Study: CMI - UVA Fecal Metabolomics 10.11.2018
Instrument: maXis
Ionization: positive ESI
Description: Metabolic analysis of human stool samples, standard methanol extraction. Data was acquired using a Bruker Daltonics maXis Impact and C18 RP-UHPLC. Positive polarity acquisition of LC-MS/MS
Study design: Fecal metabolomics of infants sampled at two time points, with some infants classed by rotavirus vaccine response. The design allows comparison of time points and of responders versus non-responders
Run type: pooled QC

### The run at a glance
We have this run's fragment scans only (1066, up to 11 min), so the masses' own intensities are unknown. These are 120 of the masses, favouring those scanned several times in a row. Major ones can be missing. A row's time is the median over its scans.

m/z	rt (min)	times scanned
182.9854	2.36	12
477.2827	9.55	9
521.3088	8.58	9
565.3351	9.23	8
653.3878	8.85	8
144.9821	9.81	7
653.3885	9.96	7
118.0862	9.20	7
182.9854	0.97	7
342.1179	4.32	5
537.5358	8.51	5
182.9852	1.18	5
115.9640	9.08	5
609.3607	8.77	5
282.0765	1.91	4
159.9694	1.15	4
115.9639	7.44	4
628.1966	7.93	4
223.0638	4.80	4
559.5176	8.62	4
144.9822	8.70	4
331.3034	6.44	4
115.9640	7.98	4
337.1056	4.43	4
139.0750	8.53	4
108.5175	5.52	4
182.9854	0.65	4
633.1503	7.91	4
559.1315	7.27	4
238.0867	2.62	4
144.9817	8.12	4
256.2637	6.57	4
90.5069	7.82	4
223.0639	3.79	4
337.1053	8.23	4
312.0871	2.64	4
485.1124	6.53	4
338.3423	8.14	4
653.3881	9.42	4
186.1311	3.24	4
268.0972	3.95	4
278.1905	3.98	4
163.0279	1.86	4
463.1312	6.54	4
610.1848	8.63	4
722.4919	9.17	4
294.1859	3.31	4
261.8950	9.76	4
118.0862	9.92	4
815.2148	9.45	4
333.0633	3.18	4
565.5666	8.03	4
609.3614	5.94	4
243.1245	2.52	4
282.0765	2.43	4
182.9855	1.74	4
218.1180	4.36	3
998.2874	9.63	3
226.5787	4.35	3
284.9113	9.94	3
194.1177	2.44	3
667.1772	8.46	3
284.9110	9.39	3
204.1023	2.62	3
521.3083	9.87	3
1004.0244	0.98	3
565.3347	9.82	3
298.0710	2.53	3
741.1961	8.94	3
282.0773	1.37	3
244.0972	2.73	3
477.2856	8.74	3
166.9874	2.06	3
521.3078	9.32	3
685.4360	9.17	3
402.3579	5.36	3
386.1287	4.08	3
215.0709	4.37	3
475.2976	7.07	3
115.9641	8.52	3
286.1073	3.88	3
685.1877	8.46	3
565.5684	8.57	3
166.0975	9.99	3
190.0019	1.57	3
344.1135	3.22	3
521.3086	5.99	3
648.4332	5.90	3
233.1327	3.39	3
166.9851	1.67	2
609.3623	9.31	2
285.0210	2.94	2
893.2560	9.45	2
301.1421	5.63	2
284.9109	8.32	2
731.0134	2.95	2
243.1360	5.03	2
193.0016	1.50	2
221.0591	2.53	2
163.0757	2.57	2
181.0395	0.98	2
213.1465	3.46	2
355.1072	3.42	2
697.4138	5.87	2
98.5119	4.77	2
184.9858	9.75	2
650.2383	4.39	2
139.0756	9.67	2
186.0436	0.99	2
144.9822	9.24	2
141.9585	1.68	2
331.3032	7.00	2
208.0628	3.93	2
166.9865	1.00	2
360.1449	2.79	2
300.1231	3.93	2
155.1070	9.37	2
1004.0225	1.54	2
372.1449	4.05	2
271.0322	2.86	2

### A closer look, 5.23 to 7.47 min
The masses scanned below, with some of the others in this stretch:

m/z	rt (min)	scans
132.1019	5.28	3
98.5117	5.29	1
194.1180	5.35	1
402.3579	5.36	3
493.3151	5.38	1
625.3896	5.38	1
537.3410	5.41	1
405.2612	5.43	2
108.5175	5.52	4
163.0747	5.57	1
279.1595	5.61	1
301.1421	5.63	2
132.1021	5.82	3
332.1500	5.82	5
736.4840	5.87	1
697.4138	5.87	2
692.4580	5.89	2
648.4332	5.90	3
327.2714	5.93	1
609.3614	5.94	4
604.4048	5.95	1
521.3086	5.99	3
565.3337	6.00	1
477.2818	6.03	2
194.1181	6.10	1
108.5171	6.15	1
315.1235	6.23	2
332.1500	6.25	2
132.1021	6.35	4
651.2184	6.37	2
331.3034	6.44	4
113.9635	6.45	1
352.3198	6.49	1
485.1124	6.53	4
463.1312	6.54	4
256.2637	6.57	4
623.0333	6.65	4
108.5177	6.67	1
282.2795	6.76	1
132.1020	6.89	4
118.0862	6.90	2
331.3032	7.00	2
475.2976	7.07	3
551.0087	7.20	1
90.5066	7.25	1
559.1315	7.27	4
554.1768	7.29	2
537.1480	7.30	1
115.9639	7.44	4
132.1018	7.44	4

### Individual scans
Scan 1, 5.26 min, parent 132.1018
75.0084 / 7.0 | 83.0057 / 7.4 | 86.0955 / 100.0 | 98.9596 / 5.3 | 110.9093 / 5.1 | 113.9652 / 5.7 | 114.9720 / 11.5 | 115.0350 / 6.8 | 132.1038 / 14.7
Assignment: C6H14NO2+; most likely C6H13NO2 as [M+H]+. No structure assigned. Class: Carboxylic acids and derivatives.
Assigned peaks: 86.0955 C5H12N+ (loss of CH2O2)
Candidates for C6H13NO2 [M+H]+, with the chance of each: Isoleucine, CCC(C)C(N)C(=O)O 0.13; Leucine, CC(C)CC(N)C(=O)O 0.05; not listed 0.82

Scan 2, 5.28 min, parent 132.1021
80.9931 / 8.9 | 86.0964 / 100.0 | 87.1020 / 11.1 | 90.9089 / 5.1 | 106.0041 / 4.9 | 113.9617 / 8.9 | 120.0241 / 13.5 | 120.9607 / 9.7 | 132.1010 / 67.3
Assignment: C6H14NO2+; most likely C6H13NO2 as [M+H]+. No structure assigned. Class: Carboxylic acids and derivatives.
Assigned peaks: 132.1010 precursor; 86.0964 C5H12N+ (loss of CH2O2)
Candidates for C6H13NO2 [M+H]+, with the chance of each: Leucine, CC(C)CC(N)C(=O)O 0.27; Isoleucine, CCC(C)C(N)C(=O)O 0.08; not listed 0.65

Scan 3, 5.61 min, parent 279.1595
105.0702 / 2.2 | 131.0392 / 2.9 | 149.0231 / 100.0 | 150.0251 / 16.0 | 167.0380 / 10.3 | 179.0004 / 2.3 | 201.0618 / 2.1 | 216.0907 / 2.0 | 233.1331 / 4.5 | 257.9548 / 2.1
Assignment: C16H23O4+; most likely C16H22O4 as [M+H]+. No structure assigned. Class: Benzene and substituted derivatives.
Assigned peaks: 149.0231 C8H5O3+ (loss of C8H18O)

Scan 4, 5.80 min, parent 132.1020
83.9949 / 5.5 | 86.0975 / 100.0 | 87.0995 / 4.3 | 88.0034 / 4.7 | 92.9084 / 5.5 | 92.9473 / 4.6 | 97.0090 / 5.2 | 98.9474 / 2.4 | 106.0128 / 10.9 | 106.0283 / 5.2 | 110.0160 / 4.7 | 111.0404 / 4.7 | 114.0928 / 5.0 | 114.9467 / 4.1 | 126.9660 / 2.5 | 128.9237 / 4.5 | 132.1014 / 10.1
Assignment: C6H14NO2+; most likely C6H13NO2 as [M+H]+. No structure assigned. Class: Carboxylic acids and derivatives.
Assigned peaks: 132.1014 precursor; 114.0928 C6H12NO+ (loss of H2O); 86.0975 C5H12N+ (loss of CH2O2)

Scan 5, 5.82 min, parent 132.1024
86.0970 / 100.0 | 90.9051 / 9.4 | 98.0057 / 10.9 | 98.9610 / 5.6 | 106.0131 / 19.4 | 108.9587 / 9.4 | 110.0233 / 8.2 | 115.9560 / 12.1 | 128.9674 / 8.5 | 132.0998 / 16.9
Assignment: C6H14NO2+; most likely C6H13NO2 as [M+H]+. No structure assigned. Class: Carboxylic acids and derivatives.
Assigned peaks: 86.0970 C5H12N+ (loss of CH2O2)
Candidates for C6H13NO2 [M+H]+, with the chance of each: Leucine, CC(C)CC(N)C(=O)O 0.48; Isoleucine, CCC(C)C(N)C(=O)O 0.07; not listed 0.45

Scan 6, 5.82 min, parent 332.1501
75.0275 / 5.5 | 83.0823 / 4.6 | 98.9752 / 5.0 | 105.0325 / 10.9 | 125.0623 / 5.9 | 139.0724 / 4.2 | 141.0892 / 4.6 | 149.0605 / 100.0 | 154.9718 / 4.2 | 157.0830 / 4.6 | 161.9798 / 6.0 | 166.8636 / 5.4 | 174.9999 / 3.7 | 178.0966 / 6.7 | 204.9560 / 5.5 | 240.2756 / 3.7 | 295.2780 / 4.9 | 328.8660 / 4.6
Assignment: Composition C18H22NO5+; not identified further.
Assigned peaks: 149.0605 C9H9O2+ (loss of C9H13NO3); 105.0325 C7H5O+

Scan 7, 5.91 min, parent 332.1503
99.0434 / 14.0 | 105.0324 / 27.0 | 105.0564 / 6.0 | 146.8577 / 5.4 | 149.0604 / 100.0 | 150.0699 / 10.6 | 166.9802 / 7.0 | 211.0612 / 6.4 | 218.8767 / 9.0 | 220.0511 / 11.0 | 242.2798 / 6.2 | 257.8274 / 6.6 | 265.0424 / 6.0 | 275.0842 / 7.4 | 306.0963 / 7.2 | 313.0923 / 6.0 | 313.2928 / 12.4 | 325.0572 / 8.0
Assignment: Composition C18H22NO5+; not identified further.
Assigned peaks: 220.0511 C15H8O2+•; 211.0612 C10H11O5+ (loss of C8H11N); 149.0604 C9H9O2+ (loss of C9H13NO3); 99.0434 C5H7O2+

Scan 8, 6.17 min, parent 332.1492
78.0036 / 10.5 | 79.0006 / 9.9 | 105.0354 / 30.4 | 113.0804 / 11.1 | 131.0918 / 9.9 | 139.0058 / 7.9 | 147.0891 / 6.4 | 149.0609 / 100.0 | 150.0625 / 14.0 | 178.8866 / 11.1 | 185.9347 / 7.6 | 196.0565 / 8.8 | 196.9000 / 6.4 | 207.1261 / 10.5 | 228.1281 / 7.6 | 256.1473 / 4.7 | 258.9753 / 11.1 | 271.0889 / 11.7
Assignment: Tentative composition C18H22NO5+.
Assigned peaks: 207.1261 C12H17NO2+•; 149.0609 C9H9O2+ (loss of C9H13NO3)

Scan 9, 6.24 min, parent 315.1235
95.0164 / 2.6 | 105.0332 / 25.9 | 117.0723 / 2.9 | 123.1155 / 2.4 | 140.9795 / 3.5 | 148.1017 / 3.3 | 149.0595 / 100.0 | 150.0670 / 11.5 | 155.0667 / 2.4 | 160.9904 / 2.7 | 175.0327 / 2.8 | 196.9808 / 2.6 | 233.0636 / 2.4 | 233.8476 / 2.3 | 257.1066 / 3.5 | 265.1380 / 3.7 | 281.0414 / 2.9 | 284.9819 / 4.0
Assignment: Likely Diethylene glycol dibenzoate, O=C(OCCOCCOC(=O)c1ccccc1)c1ccccc1 (C18H18O5, [M+H]+). A better scan would help confirm this.
Assigned peaks: 150.0670 C9H10O2+•; 149.0595 C9H9O2+ (piece *CCOC(=O)c1ccccc1); 105.0332 C7H5O+ benzoyl
Candidates for C18H18O5 [M+H]+, with the chance of each: Diethylene glycol dibenzoate, O=C(OCCOCCOC(=O)c1ccccc1)c1ccccc1 0.86; not listed 0.14

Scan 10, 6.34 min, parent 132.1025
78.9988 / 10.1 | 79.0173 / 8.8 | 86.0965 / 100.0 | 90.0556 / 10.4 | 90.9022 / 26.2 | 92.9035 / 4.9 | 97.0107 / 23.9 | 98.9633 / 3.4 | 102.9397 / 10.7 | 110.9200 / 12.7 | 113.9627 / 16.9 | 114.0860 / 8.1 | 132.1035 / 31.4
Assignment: C6H14NO2+; most likely C6H13NO2 as [M+H]+. No structure assigned. Class: Carboxylic acids and derivatives. A better scan would help confirm this.
Assigned peaks: 132.1035 precursor; 90.0556 C3H8NO2+ (loss of C3H6); 86.0965 C5H12N+ (loss of CH2O2)
Candidates for C6H13NO2 [M+H]+, with the chance of each: Leucine, CC(C)CC(N)C(=O)O 0.35; not listed 0.65

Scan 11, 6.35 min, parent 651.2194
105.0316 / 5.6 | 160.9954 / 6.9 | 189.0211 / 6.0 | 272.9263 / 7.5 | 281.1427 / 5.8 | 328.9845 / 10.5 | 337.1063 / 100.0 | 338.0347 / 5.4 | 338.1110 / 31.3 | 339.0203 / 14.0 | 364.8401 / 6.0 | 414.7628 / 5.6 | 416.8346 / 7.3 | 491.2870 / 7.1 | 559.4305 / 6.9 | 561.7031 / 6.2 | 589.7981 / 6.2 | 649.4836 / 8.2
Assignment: Composition C36H36NaO10+; not identified further. A better scan would help confirm this.
Assigned peaks: 105.0316 C5H6NaO+

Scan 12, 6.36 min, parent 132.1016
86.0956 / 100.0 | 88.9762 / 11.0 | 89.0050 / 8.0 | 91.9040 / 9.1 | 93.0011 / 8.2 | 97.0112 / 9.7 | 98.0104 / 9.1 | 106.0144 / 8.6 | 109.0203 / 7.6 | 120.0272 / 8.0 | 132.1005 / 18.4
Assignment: C6H14NO2+; most likely C6H13NO2 as [M+H]+. No structure assigned. Class: Carboxylic acids and derivatives.
Assigned peaks: 86.0956 C5H12N+ (loss of CH2O2)
Candidates for C6H13NO2 [M+H]+, with the chance of each: Leucine, CC(C)CC(N)C(=O)O 0.50; Isoleucine, CCC(C)C(N)C(=O)O 0.07; not listed 0.43

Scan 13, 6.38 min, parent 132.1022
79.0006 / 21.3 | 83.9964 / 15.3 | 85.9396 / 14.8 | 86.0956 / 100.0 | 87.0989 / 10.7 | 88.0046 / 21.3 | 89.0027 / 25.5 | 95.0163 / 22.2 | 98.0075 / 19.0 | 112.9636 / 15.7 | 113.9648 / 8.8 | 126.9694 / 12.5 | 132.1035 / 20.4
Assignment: C6H14NO2+; most likely C6H13NO2 as [M+H]+. No structure assigned. Some main peaks are unassigned, so the spectrum may be mixed.

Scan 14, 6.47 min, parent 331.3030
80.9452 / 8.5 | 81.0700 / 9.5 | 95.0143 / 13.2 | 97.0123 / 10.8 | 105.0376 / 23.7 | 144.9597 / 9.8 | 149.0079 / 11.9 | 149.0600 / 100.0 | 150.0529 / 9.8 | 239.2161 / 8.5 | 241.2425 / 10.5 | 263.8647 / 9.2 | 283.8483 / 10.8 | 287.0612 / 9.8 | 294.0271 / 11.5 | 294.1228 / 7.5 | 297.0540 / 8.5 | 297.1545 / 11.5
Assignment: Fragments with one fitting formula: 81.0700 C6H9+.

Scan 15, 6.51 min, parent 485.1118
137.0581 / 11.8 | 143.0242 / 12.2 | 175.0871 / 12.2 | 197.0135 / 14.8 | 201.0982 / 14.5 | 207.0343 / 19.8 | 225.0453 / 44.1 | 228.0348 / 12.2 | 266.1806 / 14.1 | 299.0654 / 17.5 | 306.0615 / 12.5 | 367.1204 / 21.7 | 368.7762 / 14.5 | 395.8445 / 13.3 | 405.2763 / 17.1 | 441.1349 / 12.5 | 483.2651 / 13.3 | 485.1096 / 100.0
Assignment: Tentative composition C23H21F3N2NaO3S+. This ion alone may not settle the call.

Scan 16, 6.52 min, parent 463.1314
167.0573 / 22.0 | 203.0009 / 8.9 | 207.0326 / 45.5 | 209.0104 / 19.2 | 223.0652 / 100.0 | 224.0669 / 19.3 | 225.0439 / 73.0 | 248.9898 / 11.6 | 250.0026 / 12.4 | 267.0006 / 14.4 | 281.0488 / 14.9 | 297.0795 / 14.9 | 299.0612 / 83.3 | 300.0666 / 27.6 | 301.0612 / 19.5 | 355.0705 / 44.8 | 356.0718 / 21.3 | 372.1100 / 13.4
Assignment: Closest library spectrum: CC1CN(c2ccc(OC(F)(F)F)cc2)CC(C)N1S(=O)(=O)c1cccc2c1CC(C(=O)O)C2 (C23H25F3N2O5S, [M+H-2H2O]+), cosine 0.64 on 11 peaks; too weak to name it.

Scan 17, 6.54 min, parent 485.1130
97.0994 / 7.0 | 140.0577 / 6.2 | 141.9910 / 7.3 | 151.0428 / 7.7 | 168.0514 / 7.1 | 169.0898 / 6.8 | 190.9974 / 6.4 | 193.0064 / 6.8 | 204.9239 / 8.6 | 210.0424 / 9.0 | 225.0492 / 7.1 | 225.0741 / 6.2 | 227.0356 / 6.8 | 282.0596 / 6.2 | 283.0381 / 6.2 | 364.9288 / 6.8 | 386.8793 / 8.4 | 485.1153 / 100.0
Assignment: Tentative composition C23H21F3N2NaO3S+. This ion alone may not settle the call.
Assigned peaks: 485.1153 precursor; 151.0428 C5H11O3S+; 140.0577 C6H8N2O2+•

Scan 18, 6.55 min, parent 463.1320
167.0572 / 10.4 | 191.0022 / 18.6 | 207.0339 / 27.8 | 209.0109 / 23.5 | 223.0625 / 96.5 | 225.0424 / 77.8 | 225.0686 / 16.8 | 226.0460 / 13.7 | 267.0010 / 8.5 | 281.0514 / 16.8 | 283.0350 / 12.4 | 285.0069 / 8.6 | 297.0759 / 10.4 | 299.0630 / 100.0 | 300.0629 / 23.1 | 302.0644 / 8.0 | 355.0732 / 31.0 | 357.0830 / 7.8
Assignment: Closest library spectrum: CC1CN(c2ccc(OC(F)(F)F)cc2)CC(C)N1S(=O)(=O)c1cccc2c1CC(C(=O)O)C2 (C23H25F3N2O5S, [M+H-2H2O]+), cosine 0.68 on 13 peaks; too weak to name it.

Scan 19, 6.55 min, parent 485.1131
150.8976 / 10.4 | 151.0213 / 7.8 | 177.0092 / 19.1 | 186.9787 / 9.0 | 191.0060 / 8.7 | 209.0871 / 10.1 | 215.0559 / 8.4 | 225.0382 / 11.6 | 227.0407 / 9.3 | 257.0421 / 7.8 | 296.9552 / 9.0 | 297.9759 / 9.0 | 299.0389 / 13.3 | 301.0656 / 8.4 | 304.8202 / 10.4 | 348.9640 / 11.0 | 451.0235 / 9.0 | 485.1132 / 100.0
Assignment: Tentative composition C23H21F3N2NaO3S+. This ion alone may not settle the call.
Assigned peaks: 485.1132 precursor; 215.0559 C7H13F2O3S+

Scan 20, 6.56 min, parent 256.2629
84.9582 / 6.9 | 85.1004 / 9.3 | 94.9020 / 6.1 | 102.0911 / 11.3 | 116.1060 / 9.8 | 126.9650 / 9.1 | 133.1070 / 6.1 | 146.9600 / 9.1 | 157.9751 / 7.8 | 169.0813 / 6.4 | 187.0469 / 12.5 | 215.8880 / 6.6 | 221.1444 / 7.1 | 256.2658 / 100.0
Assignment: Tentative composition C16H34NO+. A better scan would help confirm this.

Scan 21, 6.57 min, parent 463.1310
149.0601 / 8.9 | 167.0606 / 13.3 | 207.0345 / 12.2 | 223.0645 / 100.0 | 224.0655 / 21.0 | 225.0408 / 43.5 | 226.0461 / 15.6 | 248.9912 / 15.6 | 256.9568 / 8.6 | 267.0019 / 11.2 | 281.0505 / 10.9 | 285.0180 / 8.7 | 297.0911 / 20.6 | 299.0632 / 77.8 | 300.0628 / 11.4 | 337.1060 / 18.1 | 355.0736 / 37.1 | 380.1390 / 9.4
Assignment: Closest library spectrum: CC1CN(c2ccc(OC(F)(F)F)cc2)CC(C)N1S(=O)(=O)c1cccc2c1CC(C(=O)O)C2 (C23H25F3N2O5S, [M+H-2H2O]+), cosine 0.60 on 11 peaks; too weak to name it.

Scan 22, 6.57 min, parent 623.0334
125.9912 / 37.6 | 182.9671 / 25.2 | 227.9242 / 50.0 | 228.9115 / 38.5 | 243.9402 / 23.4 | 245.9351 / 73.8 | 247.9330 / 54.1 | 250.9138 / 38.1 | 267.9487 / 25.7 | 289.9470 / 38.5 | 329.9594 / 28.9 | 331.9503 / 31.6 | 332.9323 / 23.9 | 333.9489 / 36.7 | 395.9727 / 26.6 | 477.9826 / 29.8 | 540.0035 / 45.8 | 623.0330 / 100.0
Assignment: Unassigned.

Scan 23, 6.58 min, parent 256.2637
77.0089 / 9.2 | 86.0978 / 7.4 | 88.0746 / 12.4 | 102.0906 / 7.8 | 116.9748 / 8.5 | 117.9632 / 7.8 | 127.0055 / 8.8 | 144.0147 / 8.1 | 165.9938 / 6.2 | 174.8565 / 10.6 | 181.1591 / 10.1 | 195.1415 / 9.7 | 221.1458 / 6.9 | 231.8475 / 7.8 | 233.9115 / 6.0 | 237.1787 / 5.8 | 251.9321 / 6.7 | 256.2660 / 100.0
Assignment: C16H34NO+; most likely C16H33NO as [M+H]+. No structure assigned.

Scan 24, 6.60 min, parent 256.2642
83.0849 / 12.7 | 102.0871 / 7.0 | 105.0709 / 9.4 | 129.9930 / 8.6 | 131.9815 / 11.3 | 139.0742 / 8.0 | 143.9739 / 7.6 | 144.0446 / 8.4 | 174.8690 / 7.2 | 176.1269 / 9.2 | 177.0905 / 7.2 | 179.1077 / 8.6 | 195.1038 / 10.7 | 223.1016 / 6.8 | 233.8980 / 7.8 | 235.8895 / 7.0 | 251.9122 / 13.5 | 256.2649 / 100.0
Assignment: Tentative composition C16H34NO+.

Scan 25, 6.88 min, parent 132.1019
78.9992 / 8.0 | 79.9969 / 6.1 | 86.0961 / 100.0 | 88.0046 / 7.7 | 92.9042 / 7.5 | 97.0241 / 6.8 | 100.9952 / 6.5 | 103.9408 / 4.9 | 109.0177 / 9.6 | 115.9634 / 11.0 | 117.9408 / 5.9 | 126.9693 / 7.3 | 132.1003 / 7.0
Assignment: C6H14NO2+; most likely C6H13NO2 as [M+H]+. No structure assigned. Class: Carboxylic acids and derivatives.
Assigned peaks: 86.0961 C5H12N+ (loss of CH2O2)
Candidates for C6H13NO2 [M+H]+, with the chance of each: Leucine, CC(C)CC(N)C(=O)O 0.17; Isoleucine, CCC(C)C(N)C(=O)O 0.05; not listed 0.78

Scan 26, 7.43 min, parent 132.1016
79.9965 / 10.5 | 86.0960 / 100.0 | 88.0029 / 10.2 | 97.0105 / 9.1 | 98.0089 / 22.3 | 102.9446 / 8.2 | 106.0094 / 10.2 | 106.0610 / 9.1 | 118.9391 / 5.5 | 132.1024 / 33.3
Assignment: C6H14NO2+; most likely C6H13NO2 as [M+H]+. No structure assigned. Class: Carboxylic acids and derivatives.
Assigned peaks: 132.1024 precursor; 86.0960 C5H12N+ (loss of CH2O2)
Candidates for C6H13NO2 [M+H]+, with the chance of each: Leucine, CC(C)CC(N)C(=O)O 0.13; Isoleucine, CCC(C)C(N)C(=O)O 0.06; Norleucine, CCCCC(N)C(=O)O 0.04; not listed 0.77

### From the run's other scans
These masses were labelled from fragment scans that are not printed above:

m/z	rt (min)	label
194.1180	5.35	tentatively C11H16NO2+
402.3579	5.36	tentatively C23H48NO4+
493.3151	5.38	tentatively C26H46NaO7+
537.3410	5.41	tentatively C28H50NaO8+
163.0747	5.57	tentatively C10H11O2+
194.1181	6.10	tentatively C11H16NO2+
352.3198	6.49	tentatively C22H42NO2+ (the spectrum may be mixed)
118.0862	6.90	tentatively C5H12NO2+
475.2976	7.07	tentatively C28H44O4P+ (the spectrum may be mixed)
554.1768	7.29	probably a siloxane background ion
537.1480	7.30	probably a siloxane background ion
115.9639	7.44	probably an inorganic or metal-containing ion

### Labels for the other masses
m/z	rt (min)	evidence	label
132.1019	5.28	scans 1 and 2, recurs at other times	probably C6H13NO2 [M+H]+ (perhaps background, or a peak's tail)
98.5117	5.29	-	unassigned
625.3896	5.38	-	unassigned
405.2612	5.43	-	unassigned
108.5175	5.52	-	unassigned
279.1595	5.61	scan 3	probably C16H22O4 [M+H]+
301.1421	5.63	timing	probably [M+Na]+ of the molecule that gives 279.1595 (C16H22O4)
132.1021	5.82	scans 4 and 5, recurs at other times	probably C6H13NO2 [M+H]+ (perhaps background, or a peak's tail)
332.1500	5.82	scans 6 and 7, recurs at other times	C18H22NO5+ (perhaps background, or a peak's tail)
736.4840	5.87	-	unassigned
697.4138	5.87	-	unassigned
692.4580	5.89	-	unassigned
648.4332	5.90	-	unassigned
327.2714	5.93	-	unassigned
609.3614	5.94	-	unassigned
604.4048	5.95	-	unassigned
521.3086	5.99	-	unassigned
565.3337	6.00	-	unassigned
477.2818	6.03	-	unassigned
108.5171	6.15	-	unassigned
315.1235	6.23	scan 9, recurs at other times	likely Diethylene glycol dibenzoate, C18H18O5 [M+H]+, usually a lab contaminant (perhaps background, or a peak's tail)
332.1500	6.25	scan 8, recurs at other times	tentatively C18H22NO5+ (perhaps background, or a peak's tail)
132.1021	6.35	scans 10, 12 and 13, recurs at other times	probably C6H13NO2 [M+H]+ (perhaps background, or a peak's tail)
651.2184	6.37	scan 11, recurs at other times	probably C36H36NaO10+ (perhaps background, or a peak's tail)
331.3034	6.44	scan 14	unassigned
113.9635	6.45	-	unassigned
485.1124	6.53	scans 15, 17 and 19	tentatively C23H21F3N2NaO3S+
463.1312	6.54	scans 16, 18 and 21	unassigned
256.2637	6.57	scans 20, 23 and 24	probably C16H33NO [M+H]+
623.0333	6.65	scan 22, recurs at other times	unassigned (perhaps background, or a peak's tail)
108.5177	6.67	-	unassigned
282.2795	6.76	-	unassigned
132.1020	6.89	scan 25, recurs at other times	probably C6H13NO2 [M+H]+ (perhaps background, or a peak's tail)
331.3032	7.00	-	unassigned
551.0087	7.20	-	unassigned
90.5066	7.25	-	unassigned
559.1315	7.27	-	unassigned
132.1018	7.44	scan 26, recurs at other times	probably C6H13NO2 [M+H]+ (perhaps background, or a peak's tail)

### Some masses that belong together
- At 5.61 min, 2 masses probably come from one molecule, C16H22O4: 279.1595 [M+H]+ and 301.1421 [M+Na]+.